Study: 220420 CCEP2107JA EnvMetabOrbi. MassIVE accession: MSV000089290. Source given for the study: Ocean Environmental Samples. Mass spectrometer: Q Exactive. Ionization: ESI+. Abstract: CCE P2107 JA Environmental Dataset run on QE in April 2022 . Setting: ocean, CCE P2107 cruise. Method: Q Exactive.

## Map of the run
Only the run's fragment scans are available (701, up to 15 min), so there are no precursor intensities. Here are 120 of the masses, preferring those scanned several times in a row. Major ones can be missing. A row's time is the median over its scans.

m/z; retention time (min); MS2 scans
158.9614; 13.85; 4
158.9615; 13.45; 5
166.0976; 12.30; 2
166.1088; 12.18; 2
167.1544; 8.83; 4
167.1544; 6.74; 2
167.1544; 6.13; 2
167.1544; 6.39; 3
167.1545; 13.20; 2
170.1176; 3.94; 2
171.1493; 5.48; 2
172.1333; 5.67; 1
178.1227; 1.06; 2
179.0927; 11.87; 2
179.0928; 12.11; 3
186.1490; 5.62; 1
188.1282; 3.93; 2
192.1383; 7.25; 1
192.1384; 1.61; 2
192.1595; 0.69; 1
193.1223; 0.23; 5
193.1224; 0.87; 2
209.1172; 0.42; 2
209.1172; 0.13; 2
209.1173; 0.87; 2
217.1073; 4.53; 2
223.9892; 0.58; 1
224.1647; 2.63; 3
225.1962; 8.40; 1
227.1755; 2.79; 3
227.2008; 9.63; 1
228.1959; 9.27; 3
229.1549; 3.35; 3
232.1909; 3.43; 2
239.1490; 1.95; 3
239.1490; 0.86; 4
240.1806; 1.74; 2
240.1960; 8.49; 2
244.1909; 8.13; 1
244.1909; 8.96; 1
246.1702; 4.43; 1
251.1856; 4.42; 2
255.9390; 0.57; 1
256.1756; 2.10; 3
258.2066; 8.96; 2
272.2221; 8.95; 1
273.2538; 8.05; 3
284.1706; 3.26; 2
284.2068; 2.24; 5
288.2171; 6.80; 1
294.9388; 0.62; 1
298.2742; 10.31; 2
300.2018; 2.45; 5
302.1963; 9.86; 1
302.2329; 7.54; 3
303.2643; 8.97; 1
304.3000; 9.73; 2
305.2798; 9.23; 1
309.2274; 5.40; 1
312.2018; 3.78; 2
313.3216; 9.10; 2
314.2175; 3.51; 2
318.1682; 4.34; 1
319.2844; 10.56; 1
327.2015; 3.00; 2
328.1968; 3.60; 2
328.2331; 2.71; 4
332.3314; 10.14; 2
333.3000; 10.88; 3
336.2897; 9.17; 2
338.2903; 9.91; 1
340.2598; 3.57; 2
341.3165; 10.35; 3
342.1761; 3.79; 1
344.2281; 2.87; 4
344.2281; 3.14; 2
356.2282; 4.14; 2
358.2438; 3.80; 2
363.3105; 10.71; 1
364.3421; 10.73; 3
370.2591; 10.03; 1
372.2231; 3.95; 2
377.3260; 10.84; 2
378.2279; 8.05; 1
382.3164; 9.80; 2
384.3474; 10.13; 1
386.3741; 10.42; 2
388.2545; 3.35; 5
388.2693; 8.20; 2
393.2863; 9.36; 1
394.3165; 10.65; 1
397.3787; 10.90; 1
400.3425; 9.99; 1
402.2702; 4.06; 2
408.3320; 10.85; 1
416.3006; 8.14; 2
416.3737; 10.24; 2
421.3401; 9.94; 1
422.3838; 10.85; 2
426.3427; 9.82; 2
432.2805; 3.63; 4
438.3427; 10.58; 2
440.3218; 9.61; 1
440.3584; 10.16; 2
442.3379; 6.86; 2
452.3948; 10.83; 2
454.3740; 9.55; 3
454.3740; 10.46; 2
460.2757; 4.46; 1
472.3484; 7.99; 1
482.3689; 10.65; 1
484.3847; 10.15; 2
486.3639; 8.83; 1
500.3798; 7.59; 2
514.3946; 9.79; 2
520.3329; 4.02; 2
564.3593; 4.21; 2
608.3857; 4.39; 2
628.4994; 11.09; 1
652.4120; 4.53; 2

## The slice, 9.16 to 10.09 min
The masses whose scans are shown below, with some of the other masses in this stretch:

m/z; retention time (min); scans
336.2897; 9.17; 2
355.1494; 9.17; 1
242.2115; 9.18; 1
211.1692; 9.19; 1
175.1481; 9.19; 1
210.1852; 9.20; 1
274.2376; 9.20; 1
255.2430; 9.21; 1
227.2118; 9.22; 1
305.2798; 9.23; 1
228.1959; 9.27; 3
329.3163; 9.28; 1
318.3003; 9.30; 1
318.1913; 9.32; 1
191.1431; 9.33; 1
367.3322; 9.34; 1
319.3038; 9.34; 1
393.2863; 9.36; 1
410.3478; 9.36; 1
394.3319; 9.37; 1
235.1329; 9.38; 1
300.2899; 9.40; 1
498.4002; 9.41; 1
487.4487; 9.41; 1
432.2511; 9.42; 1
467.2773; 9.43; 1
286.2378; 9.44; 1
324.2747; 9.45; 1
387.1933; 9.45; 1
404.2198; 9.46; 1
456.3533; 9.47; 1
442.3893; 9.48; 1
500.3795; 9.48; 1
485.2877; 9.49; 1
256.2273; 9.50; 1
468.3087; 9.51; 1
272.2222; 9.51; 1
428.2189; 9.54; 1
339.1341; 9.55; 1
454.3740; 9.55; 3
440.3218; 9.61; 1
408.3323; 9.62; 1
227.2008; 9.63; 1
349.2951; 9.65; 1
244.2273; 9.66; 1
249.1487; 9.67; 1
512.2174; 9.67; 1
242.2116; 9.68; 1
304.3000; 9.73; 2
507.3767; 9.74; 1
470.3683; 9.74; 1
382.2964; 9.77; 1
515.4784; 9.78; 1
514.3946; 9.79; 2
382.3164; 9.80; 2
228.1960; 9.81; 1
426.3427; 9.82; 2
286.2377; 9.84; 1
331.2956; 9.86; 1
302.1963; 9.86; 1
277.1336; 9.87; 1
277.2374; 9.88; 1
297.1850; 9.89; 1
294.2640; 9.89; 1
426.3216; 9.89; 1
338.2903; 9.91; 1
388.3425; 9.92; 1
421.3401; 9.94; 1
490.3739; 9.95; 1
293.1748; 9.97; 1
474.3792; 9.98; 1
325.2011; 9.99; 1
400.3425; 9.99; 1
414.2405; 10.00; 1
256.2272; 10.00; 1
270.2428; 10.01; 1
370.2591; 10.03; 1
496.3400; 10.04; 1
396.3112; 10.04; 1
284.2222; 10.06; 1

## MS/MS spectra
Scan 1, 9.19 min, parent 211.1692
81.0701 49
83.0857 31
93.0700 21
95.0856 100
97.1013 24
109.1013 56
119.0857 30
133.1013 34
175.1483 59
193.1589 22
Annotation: Level 3: related to the [M+H-H2O]+ ion of 3-hydroxylauric acid, CCCCCCCCCC(O)CC(=O)O, with +C (+12.0000 Da). Ion formula C13H23O2+. Treat the relationship as a lead only.
Annotated peaks:
- 193.1589 = C13H21O+ (H2O lost)
- 175.1483 = C13H19+ (2 H2O lost)
- 133.1013 = C10H13+
- 109.1013 = C8H13+
- 97.1013 = C7H13+
- 95.0856 = C7H11+
- 93.0700 = C7H9+
- 83.0857 = C6H11+
- 81.0701 = C6H9+

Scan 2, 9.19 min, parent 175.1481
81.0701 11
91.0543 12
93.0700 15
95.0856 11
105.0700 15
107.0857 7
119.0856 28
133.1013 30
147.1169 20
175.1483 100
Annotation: Composition C13H19+; not identified further. Estimated probability 1.00.
Possible structures for C13H20O [M+H-H2O]+ (probability):
- 2,5,5-trimethyl-1,3,6,7-tetrahydronaphthalen-2-ol, CC1(O)CC=C2C(=CCCC2(C)C)C1 (0.12)
- CC1=CC2=CC(O)CC(C)(C)C2CC1 (in silico) (0.03)
- none of these (0.85)
Annotated peaks:
- 175.1483 = C13H19+ precursor
- 147.1169 = C11H15+ (C2H4 lost)
- 133.1013 = C10H13+ (C3H6 lost)
- 119.0856 = C9H11+ (C4H8 lost)
- 107.0857 = C8H11+ (C5H8 lost)
- 105.0700 = C8H9+ (C5H10 lost)
- 95.0856 = C7H11+ (C6H8 lost)
- 93.0700 = C7H9+ (C6H10 lost)
- 91.0543 = C7H7+ (C6H12 lost)
- 81.0701 = C6H9+ (C7H10 lost)

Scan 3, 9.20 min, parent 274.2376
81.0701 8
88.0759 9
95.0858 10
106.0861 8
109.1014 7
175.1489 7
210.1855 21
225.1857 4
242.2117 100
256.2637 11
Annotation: C15H32NO3+; most likely C15H31NO3 as [M+H]+. No structure assigned. Estimated probability 0.83.
Annotated peaks:
- 242.2117 = C14H28NO2+ (CH4O lost)
- 225.1857 = C14H25O2+
- 210.1855 = C13H24NO+
- 175.1489 = C13H19+
- 109.1014 = C8H13+
- 106.0861 = C4H12NO2+
- 95.0858 = C7H11+
- 88.0759 = C4H10NO+
- 81.0701 = C6H9+

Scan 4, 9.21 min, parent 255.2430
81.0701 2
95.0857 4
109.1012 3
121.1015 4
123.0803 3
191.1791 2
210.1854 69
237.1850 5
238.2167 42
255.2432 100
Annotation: Composition C15H31N2O+; not identified further. Estimated probability 0.99.
Annotated peaks:
- 255.2432 = C15H31N2O+ precursor
- 238.2167 = C15H28NO+ (NH3 lost)
- 210.1854 = C13H24NO+ (C2H7N lost)
- 121.1015 = C9H13+
- 109.1012 = C8H13+
- 95.0857 = C7H11+

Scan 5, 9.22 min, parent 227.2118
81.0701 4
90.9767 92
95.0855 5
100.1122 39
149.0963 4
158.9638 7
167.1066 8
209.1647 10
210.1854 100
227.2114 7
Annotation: Best ion formula, uncertain: C13H27N2O+. Estimated probability 0.79.
Annotated peaks:
- 227.2114 = C13H27N2O+ precursor
- 210.1854 = C13H24NO+ (NH3 lost)
- 100.1122 = C6H14N+
- 95.0855 = C7H11+

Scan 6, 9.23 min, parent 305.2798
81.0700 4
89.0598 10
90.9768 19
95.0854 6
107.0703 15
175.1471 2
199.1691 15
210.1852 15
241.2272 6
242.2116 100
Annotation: Tentative formulas, best first: C16H37N2O3+, score 0.57. If right, neutral C16H36N2O3, [M+H]+. Assuming C16H37N2O3+: assigned ions: 242.2116 C14H28NO2+, 241.2272 C14H29N2O+, 210.1852 C13H24NO+, 107.0703 C4H11O3+, 95.0854 C7H11+.

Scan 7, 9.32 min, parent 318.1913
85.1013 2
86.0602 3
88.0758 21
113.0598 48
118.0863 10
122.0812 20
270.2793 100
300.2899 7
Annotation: Best ion formula, uncertain: C15H28NO6+. This spectrum alone may not be enough to confirm it.

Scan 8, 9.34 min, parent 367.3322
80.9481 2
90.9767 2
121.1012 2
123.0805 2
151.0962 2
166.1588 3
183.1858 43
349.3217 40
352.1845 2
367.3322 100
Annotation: [M+H]+ of C22H42N2O2, probably 1,13-diazacyclotetracosane-2,14-dione, O=C1CCCCCCCCCCNC(=O)CCCCCCCCCCN1. Estimated probability 0.75.
Possible structures for C22H42N2O2 [M+H]+ (probability):
- 1,13-diazacyclotetracosane-2,14-dione, O=C1CCCCCCCCCCNC(=O)CCCCCCCCCCN1 (0.75)
- none of these (0.25)
Annotated peaks:
- 367.3322 = C22H43N2O2+ precursor
- 349.3217 = C22H41N2O+ (H2O lost)
- 183.1858 = C11H23N2+
- 166.1588 = C11H20N+
- 123.0805 = C8H11O+
- 121.1012 = C9H13+

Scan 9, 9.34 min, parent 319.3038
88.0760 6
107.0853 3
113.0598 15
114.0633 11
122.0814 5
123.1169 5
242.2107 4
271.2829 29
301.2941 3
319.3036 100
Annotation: Composition C18H40NO3+; not identified further. What was isolated is the M+1 isotope of that ion.

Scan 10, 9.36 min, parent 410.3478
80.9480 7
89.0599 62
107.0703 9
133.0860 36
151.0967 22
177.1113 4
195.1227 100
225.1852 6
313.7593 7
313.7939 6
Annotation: C21H48NO6+; most likely C21H44O6 as [M+NH4]+. No structure assigned. Estimated probability 0.82.
Annotated peaks:
- 225.1852 = C14H25O2+
- 195.1227 = C8H19O5+
- 151.0967 = C6H15O4+
- 107.0703 = C4H11O3+

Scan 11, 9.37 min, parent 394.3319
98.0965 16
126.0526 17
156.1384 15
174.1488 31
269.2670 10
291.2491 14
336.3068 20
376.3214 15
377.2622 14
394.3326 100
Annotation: Best ion formula, uncertain: C24H44NO3+.

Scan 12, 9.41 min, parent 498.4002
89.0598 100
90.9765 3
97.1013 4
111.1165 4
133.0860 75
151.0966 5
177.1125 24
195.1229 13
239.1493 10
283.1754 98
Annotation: Best ion formula, uncertain: C25H56NO8+. Estimated probability 0.67.
Possible structures for C25H52O8 [M+NH4]+ (probability):
- OCCCCCCCCCCCCCOCCOCCOCCOCCOCCOCCO (in silico) (0.09)
- CCCCCCCCCCCC(O)COCCOCCOCCOCCOCCOCCO (in silico) (0.03)
- none of these (0.88)
Annotated peaks:
- 283.1754 = C12H27O7+
- 239.1493 = C10H23O6+
- 195.1229 = C8H19O5+
- 177.1125 = C8H17O4+
- 151.0966 = C6H15O4+
- 133.0860 = C6H13O3+
- 111.1165 = C8H15+
- 97.1013 = C7H13+
- 89.0598 = C4H9O2+

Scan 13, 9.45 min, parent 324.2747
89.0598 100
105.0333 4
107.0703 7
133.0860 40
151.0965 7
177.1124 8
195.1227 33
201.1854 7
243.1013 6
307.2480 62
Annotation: [M+NH4]+ of C16H34O5, probably CCCCCCCCOCCOCCOCCOCCO. Estimated probability 0.71. Class: Organooxygen compounds.
Possible structures for C16H34O5 [M+NH4]+ (probability):
- CCCCCCCCOCCOCCOCCOCCO (0.71)
- none of these (0.29)
Annotated peaks:
- 307.2480 = C16H35O5+ (NH3 lost)
- 195.1227 = C8H19O5+
- 177.1124 = C8H17O4+
- 151.0965 = C6H15O4+
- 133.0860 = C6H13O3+
- 107.0703 = C4H11O3+
- 89.0598 = C4H9O2+

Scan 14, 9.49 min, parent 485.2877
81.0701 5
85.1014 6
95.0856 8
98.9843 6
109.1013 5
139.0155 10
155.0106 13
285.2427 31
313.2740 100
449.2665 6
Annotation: A weak lead: LPG 16:0, C22H45O9P, [M+H]+. Estimated probability 0.69.
Annotated peaks:
- 449.2665 = C22H42O7P+ (2 H2O lost)
- 313.2740 = C19H37O3+
- 285.2427 = C17H33O3+
- 155.0106 = C3H8O5P+
- 139.0155 = C3H8O4P+
- 109.1013 = C8H13+
- 98.9843 = H4O4P+
- 95.0856 = C7H11+
- 85.1014 = C6H13+
- 81.0701 = C6H9+

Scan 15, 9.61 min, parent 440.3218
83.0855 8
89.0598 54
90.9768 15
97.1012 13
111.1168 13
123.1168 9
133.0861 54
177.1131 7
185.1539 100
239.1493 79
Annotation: Best ion formula, uncertain: C21H46NO8+. This spectrum alone may not be enough to confirm it. Estimated probability 0.54.
Possible structures for C21H42O8 [M+NH4]+ (probability):
- CCCCCCCCC(=O)OCCOCCOCCOCCOCCOCCO (0.28)
- none of these (0.72)
Annotated peaks:
- 239.1493 = C10H23O6+
- 185.1539 = C11H21O2+
- 177.1131 = C8H17O4+
- 133.0861 = C6H13O3+
- 123.1168 = C9H15+
- 111.1168 = C8H15+
- 97.1012 = C7H13+
- 89.0598 = C4H9O2+
- 83.0855 = C6H11+

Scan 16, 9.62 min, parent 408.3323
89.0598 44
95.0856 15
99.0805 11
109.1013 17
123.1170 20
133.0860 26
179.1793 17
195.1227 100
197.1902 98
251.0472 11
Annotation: C21H46NO6+; most likely C21H42O6 as [M+NH4]+. No structure assigned. Estimated probability 0.87.
Annotated peaks:
- 197.1902 = C13H25O+
- 195.1227 = C8H19O5+
- 179.1793 = C13H23+
- 123.1170 = C9H15+
- 109.1013 = C8H13+
- 99.0805 = C6H11O+
- 95.0856 = C7H11+

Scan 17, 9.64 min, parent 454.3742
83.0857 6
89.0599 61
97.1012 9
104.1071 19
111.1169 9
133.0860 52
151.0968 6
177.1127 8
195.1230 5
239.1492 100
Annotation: Tentatively CCCCCCCCCCCOCCOCCOCCOCCOCCOCCO or a related isomer (C23H48O7, [M+NH4]+). Estimated probability 0.52.
Annotated peaks:
- 239.1492 = C10H23O6+
- 195.1230 = C8H19O5+
- 177.1127 = C8H17O4+
- 151.0968 = C6H15O4+
- 133.0860 = C6H13O3+
- 111.1169 = C8H15+
- 97.1012 = C7H13+
- 89.0599 = C4H9O2+
- 83.0857 = C6H11+

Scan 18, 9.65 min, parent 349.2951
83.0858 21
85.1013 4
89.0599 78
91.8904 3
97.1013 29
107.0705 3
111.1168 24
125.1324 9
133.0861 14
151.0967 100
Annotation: Tentatively 2-[2-[2-(2-undecoxyethoxy)ethoxy]ethoxy]ethanol, CCCCCCCCCCCOCCOCCOCCOCCO or a related isomer (C19H40O5, [M+H]+). Estimated probability 0.50.
Annotated peaks:
- 151.0967 = C6H15O4+
- 125.1324 = C9H17+
- 111.1168 = C8H15+
- 97.1013 = C7H13+
- 85.1013 = C6H13+
- 83.0858 = C6H11+

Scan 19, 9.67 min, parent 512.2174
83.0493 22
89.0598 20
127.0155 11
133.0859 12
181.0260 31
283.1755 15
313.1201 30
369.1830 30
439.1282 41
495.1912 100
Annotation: Neutral losses: NH3 to 495.1912. Tentative formulas, best first: C21H40NO9P2+, score 0.80. Assuming C21H40NO9P2+: fragment formulas: 495.1912 C21H37O9P2+, 439.1282 C17H29O9P2+, 369.1830 C19H30O5P+, 313.1201 C15H22O5P+, 181.0260 C5H10O5P+, 133.0859 C6H13O3+, 127.0155 C2H8O4P+, 89.0598 C4H9O2+, 83.0493 C5H7O+.

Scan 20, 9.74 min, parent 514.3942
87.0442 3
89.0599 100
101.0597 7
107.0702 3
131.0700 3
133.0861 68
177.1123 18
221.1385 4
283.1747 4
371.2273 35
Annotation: Tentatively CCCCCCCCCOCCOCCOCCOCCOCCOCCOCCOCCO (C25H52O9, [M+NH4]+). Estimated probability 0.61.
Possible structures for C25H52O9 [M+NH4]+ (probability):
- CCCCCCCCCOCCOCCOCCOCCOCCOCCOCCOCCO (0.61)
- none of these (0.39)
Annotated peaks:
- 371.2273 = C16H35O9+
- 283.1747 = C12H27O7+
- 221.1385 = C10H21O5+
- 177.1123 = C8H17O4+
- 133.0861 = C6H13O3+
- 101.0597 = C5H9O2+
- 89.0599 = C4H9O2+

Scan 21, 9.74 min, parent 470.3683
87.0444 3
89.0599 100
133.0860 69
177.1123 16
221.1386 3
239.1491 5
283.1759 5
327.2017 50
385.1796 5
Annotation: Tentatively CCCCCCCCCOCCOCCOCCOCCOCCOCCOCCO (C23H48O8, [M+NH4]+). Estimated probability 0.59. Class: Organooxygen compounds.
Possible structures for C23H48O8 [M+NH4]+ (probability):
- CCCCCCCCCOCCOCCOCCOCCOCCOCCOCCO (0.59)
- none of these (0.41)
Annotated peaks:
- 327.2017 = C14H31O8+
- 283.1759 = C12H27O7+
- 239.1491 = C10H23O6+
- 177.1123 = C8H17O4+
- 133.0860 = C6H13O3+
- 89.0599 = C4H9O2+

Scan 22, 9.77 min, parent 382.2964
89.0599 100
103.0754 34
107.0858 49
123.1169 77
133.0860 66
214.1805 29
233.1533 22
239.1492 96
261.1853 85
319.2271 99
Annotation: Fragments with one fitting formula: 133.0860 C6H13O3+, 123.1169 C9H15+, 107.0858 C8H11+, 103.0754 C5H11O2+, 89.0599 C4H9O2+. Often a marker: 133.0860 (polyethylene glycol unit), 89.0599 (polyethylene glycol unit); isomers are possible.

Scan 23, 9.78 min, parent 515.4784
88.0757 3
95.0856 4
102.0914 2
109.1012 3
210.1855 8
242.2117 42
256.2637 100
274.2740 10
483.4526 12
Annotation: Best ion formula, uncertain: C30H63N2O4+. Estimated probability 0.84.
Annotated peaks:
- 483.4526 = C29H59N2O3+ (CH4O lost)
- 274.2740 = C16H36NO2+
- 256.2637 = C16H34NO+
- 242.2117 = C14H28NO2+
- 210.1855 = C13H24NO+

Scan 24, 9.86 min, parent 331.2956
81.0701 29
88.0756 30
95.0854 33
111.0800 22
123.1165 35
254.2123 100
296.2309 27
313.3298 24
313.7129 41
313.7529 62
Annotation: Best ion formula, uncertain: C18H39N2O3+. Another ion of the same compound would help confirm this. Estimated probability 0.57.
Annotated peaks:
- 254.2123 = C15H28NO2+
- 123.1165 = C9H15+
- 111.0800 = C7H11O+
- 95.0854 = C7H11+
- 88.0756 = C4H10NO+
- 81.0701 = C6H9+

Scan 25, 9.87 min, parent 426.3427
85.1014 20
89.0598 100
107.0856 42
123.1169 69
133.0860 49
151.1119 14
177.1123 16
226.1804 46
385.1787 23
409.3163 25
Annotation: Composition C21H48NO7+; not identified further. This scan alone may not settle the call. Estimated probability 0.96.
Annotated peaks:
- 409.3163 = C21H45O7+ (NH3 lost)
- 226.1804 = C13H24NO2+
- 177.1123 = C8H17O4+
- 151.1119 = C10H15O+
- 133.0860 = C6H13O3+
- 123.1169 = C9H15+
- 107.0856 = C8H11+
- 89.0598 = C4H9O2+
- 85.1014 = C6H13+

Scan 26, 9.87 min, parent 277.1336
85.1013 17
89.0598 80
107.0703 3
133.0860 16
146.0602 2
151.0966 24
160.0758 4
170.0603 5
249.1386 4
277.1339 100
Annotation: Fragments with one fitting formula: 85.1013 C6H13+.

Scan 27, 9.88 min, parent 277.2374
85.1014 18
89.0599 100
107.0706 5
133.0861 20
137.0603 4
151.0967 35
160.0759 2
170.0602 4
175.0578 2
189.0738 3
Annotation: [M+H]+ of C15H32O4, probably 2-[2-(2-nonoxyethoxy)ethoxy]ethanol, CCCCCCCCCOCCOCCOCCO. Estimated probability 0.73.
Possible structures for C15H32O4 [M+H]+ (probability):
- 2-[2-(2-nonoxyethoxy)ethoxy]ethanol, CCCCCCCCCOCCOCCOCCO (0.73)
- 2-[2-[2-(2-methyloctoxy)ethoxy]ethoxy]ethanol, CCCCCCC(C)COCCOCCOCCO (0.03)
- none of these (0.24)
Annotated peaks:
- 151.0967 = C6H15O4+
- 107.0706 = C4H11O3+
- 85.1014 = C6H13+

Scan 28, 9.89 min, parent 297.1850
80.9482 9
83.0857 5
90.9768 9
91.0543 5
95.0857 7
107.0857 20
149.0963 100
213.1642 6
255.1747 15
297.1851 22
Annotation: Composition C20H25O2+; not identified further. Estimated probability 1.00.
Annotated peaks:
- 297.1851 = C20H25O2+ precursor
- 255.1747 = C18H23O+ (C2H2O lost)
- 213.1642 = C16H21+ (C4H4O2 lost)
- 149.0963 = C10H13O+
- 107.0857 = C8H11+
- 95.0857 = C7H11+
- 91.0543 = C7H7+
- 83.0857 = C6H11+

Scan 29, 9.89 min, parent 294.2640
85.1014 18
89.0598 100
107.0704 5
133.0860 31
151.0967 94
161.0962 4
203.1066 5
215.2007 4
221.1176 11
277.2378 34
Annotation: Elutes with scan 27, and the two masses fit one molecule, C15H32O4, as [M+H]+ there and [M+NH4]+ here. That would make the ion C15H36NO4+.
Possible structures for C15H32O4 [M+NH4]+ (probability):
- 2-[2-(2-nonoxyethoxy)ethoxy]ethanol, CCCCCCCCCOCCOCCOCCO (0.45)
- 2-[2-[2-(7-methyloctoxy)ethoxy]ethoxy]ethanol, CC(C)CCCCCCOCCOCCOCCO (0.04)
- none of these (0.51)
Annotated peaks:
- 277.2378 = C15H33O4+ (NH3 lost)
- 151.0967 = C6H15O4+
- 107.0704 = C4H11O3+
- 85.1014 = C6H13+

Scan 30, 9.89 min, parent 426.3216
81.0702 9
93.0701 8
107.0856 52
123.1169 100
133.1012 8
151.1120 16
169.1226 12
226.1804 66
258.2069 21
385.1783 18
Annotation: Composition C24H44NO5+; not identified further. Estimated probability 0.97.
Annotated peaks:
- 258.2069 = C14H28NO3+
- 226.1804 = C13H24NO2+
- 169.1226 = C10H17O2+
- 151.1120 = C10H15O+
- 133.1012 = C10H13+
- 123.1169 = C9H15+
- 107.0856 = C8H11+
- 93.0701 = C7H9+
- 81.0702 = C6H9+

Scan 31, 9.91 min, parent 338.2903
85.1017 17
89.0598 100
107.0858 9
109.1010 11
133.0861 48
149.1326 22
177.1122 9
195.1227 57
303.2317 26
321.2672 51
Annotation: C17H40NO5+; most likely C17H36O5 as [M+NH4]+. No structure assigned. Estimated probability 0.96. Class: Organooxygen compounds.
Possible structures for C17H36O5 [M+NH4]+ (probability):
- 2-[2-[2-(2-nonoxyethoxy)ethoxy]ethoxy]ethanol, CCCCCCCCCOCCOCCOCCOCCO (0.34)
- 2-[2-[2-[2-(7-methyloctoxy)ethoxy]ethoxy]ethoxy]ethanol, CC(C)CCCCCCOCCOCCOCCOCCO (0.06)
- none of these (0.60)
Annotated peaks:
- 195.1227 = C8H19O5+
- 149.1326 = C11H17+
- 109.1010 = C8H13+
- 107.0858 = C8H11+
- 85.1017 = C6H13+

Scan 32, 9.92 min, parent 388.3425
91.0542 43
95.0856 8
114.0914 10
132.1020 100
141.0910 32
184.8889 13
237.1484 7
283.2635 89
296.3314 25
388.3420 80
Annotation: C22H46NO4+; most likely C22H45NO4 as [M+H]+. No structure assigned. Estimated probability 0.94. Class: Fatty Acyls.
Possible structures for C22H45NO4 [M+H]+ (probability):
- 2-[bis(2-hydroxyethyl)amino]ethyl hexadecanoate, CCCCCCCCCCCCCCCC(=O)OCCN(CCO)CCO (0.43)
- none of these (0.57)
Annotated peaks:
- 388.3420 = C22H46NO4+ precursor
- 296.3314 = C20H42N+ (C2H4O4 lost)
- 283.2635 = C18H35O2+
- 141.0910 = C8H13O2+
- 132.1020 = C6H14NO2+
- 114.0914 = C6H12NO+
- 95.0856 = C7H11+
- 91.0542 = C7H7+

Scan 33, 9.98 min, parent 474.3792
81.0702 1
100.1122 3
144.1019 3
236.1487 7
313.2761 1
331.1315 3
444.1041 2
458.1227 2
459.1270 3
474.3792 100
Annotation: Fragments are those of a lyso-DGTS or lyso-DGTA betaine lipid. Mass fits LDGTS 16:0, C26H51NO6, as [M+H]+.
Annotated peaks:
- 474.3792 = C26H52NO6+ precursor
- 236.1487 = C10H22NO5+
- 144.1019 = C7H14NO2+
- 100.1122 = C6H14N+
- 81.0702 = C6H9+

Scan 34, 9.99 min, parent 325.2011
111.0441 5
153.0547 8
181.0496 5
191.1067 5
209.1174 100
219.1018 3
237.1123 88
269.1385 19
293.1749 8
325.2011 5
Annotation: Best ion formula, uncertain: C18H29O5+. Estimated probability 0.84.
Annotated peaks:
- 325.2011 = C18H29O5+ precursor
- 293.1749 = C17H25O4+ (CH4O lost)
- 269.1385 = C14H21O5+ (C4H8 lost)
- 237.1123 = C13H17O4+ (C5H12O lost)
- 209.1174 = C12H17O3+
- 191.1067 = C12H15O2+
- 181.0496 = C9H9O4+
- 153.0547 = C8H9O3+
- 111.0441 = C6H7O2+

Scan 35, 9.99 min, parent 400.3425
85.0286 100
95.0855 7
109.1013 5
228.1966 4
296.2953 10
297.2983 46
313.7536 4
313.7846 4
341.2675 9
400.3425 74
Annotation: acylcarnitine; CAR 16:0; C23H45NO4; [M+H]+.
Annotated peaks:
- 400.3425 = C23H46NO4+ precursor
- 296.2953 = C19H38NO+
- 109.1013 = C8H13+
- 95.0855 = C7H11+
- 85.0286 = C4H5O2+

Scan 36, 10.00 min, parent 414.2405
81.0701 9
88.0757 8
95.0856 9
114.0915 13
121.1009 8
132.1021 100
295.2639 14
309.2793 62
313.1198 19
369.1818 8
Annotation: Fragments with one fitting formula: 132.1021 C6H14NO2+, 121.1009 C9H13+, 114.0915 C6H12NO+, 95.0856 C7H11+, 88.0757 C4H10NO+, 81.0701 C6H9+. Tentative formulas, best first: C21H37NO5P+, score 0.18.

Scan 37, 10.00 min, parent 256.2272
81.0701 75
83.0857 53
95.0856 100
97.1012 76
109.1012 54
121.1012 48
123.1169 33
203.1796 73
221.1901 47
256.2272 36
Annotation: Composition C15H30NO2+; not identified further. Estimated probability 0.99.
Annotated peaks:
- 256.2272 = C15H30NO2+ precursor
- 221.1901 = C15H25O+ (H2O + NH3 lost)
- 203.1796 = C15H23+ (2 H2O + NH3 lost)
- 123.1169 = C9H15+
- 121.1012 = C9H13+
- 109.1012 = C8H13+
- 97.1012 = C7H13+
- 95.0856 = C7H11+
- 83.0857 = C6H11+
- 81.0701 = C6H9+

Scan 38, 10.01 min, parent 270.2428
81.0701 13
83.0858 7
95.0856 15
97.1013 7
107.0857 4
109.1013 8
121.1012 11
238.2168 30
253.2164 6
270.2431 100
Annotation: C16H32NO2+; most likely C16H31NO2 as [M+H]+. No structure assigned. Estimated probability 0.87.
Possible structures for C16H31NO2 [M+H]+ (probability):
- COC(=O)CCCCCCCC=CCCCCCN (in silico) (0.11)
- none of these (0.89)
Annotated peaks:
- 270.2431 = C16H32NO2+ precursor
- 253.2164 = C16H29O2+ (NH3 lost)
- 238.2168 = C15H28NO+ (CH4O lost)
- 121.1012 = C9H13+
- 109.1013 = C8H13+
- 107.0857 = C8H11+
- 97.1013 = C7H13+
- 95.0856 = C7H11+
- 83.0858 = C6H11+
- 81.0701 = C6H9+

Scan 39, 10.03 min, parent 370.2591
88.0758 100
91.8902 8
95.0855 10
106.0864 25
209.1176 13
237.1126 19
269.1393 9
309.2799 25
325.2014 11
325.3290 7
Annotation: Composition C20H36NO5+; not identified further. Estimated probability 0.99.
Annotated peaks:
- 325.2014 = C18H29O5+ (C2H7N lost)
- 269.1393 = C14H21O5+
- 209.1176 = C12H17O3+
- 95.0855 = C7H11+

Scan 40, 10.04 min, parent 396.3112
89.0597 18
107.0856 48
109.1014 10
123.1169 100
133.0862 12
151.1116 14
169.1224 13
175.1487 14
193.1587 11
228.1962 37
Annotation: Composition C23H42NO4+; not identified further. Estimated probability 0.92.
Annotated peaks:
- 228.1962 = C13H26NO2+
- 193.1587 = C13H21O+
- 175.1487 = C13H19+
- 169.1224 = C10H17O2+
- 151.1116 = C10H15O+
- 123.1169 = C9H15+
- 109.1014 = C8H13+
- 107.0856 = C8H11+

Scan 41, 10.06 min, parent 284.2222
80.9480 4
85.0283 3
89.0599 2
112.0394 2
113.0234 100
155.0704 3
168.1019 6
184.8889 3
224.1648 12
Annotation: C16H30NO3+; most likely C16H29NO3 as [M+H]+. No structure assigned. Estimated probability 0.76.
Annotated peaks:
- 224.1648 = C13H22NO2+ (C3H8O lost)
- 168.1019 = C9H14NO2+
- 113.0234 = C5H5O3+

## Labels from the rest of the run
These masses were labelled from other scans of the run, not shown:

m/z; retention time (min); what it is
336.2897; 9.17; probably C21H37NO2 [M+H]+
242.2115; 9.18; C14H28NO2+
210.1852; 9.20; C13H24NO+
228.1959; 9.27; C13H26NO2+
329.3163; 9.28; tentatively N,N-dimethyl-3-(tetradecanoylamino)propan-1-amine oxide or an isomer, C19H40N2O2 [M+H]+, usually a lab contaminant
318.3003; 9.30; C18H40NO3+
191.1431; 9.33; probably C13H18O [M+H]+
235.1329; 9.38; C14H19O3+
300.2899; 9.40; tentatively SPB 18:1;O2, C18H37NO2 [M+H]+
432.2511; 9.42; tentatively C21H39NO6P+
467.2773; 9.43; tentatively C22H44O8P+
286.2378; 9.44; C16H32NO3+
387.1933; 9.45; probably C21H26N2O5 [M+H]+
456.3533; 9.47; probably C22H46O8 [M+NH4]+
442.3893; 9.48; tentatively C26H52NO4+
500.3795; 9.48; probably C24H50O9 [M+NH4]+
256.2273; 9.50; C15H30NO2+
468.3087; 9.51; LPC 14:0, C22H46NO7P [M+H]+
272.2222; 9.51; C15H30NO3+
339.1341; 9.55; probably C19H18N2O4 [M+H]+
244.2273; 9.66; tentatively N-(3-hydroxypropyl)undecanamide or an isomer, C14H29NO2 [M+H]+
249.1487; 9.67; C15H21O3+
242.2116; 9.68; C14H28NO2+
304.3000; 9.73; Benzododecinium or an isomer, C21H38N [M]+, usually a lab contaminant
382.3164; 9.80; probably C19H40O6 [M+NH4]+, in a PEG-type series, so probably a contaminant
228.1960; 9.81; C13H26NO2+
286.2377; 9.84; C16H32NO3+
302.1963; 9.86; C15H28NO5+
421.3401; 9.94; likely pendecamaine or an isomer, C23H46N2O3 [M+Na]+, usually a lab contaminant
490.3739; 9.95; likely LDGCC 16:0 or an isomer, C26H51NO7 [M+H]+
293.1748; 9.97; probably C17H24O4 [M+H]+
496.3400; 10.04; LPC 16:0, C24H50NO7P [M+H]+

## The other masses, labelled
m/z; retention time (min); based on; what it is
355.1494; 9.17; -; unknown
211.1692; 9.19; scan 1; C13H23O2+
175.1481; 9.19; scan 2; C13H19+
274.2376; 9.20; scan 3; probably C15H31NO3 [M+H]+
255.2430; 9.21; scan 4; C15H31N2O+
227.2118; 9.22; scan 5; tentatively C13H27N2O+
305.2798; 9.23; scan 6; unknown
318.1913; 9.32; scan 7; tentatively C15H28NO6+
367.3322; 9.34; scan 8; likely 1,13-diazacyclotetracosane-2,14-dione, C22H42N2O2 [M+H]+, usually a lab contaminant
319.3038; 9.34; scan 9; perhaps an isotope peak of C18H40NO3+
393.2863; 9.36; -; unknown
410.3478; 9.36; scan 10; probably C21H44O6 [M+NH4]+
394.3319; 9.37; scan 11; tentatively C24H44NO3+
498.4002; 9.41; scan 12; tentatively C25H56NO8+
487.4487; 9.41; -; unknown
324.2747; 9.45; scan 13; likely CCCCCCCCOCCOCCOCCOCCO, C16H34O5 [M+NH4]+, usually a lab contaminant
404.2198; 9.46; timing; probably [M+NH4]+ of the molecule that gives 387.1933 (C21H26N2O5)
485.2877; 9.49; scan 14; tentatively LPG 16:0, C22H45O9P [M+H]+
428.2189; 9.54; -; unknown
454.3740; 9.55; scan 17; tentatively CCCCCCCCCCCOCCOCCOCCOCCOCCOCCO or an isomer, C23H48O7 [M+NH4]+, usually a lab contaminant
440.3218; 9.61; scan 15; tentatively C21H46NO8+
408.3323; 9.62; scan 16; probably C21H42O6 [M+NH4]+
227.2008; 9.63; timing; probably [M+H-NH3]+ of the molecule that gives 244.2273 (tentatively N-(3-hydroxypropyl)undecanamide or an isomer)
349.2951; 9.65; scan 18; tentatively 2-[2-[2-(2-undecoxyethoxy)ethoxy]ethoxy]ethanol or an isomer, C19H40O5 [M+H]+, usually a lab contaminant
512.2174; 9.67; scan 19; unknown
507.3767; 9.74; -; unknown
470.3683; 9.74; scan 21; tentatively CCCCCCCCCOCCOCCOCCOCCOCCOCCOCCO, C23H48O8 [M+NH4]+, usually a lab contaminant
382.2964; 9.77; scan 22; unknown
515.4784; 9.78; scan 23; tentatively C30H63N2O4+
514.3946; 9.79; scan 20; tentatively CCCCCCCCCOCCOCCOCCOCCOCCOCCOCCOCCO, C25H52O9 [M+NH4]+, usually a lab contaminant
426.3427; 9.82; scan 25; probably C21H48NO7+, in a PEG-type series, so probably a contaminant
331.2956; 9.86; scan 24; tentatively C18H39N2O3+
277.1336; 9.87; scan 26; unknown
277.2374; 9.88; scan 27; likely 2-[2-(2-nonoxyethoxy)ethoxy]ethanol, C15H32O4 [M+H]+, usually a lab contaminant
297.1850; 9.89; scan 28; C20H25O2+
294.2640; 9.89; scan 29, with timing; probably [M+NH4]+ of the molecule that gives 277.2374 (likely 2-[2-(2-nonoxyethoxy)ethoxy]ethanol), usually a lab contaminant
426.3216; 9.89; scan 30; C24H44NO5+
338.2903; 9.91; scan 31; probably C17H36O5 [M+NH4]+, in a PEG-type series, so probably a contaminant
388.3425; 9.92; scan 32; probably C22H45NO4 [M+H]+
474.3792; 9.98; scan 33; LDGTS 16:0, C26H51NO6 [M+H]+
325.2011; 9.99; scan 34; tentatively C18H29O5+
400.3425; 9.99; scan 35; CAR 16:0, C23H45NO4 [M+H]+
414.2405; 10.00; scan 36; unknown
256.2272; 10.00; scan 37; C15H30NO2+
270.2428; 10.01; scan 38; probably C16H31NO2 [M+H]+
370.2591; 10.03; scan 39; C20H36NO5+
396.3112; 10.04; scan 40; C23H42NO4+
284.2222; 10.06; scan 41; probably C16H29NO3 [M+H]+

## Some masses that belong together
- At 9.45 min, 2 masses probably come from one molecule, C21H26N2O5: 387.1933 [M+H]+ and 404.2198 [M+NH4]+.
- At 9.66 min, 2 masses probably come from one molecule, tentatively N-(3-hydroxypropyl)undecanamide or an isomer (C14H29NO2): 244.2273 [M+H]+ and 227.2008 [M+H-NH3]+.
- At 9.88 min, 2 masses probably come from one molecule, likely 2-[2-(2-nonoxyethoxy)ethoxy]ethanol (C15H32O4), usually a lab contaminant: 277.2374 [M+H]+ and 294.2640 [M+NH4]+.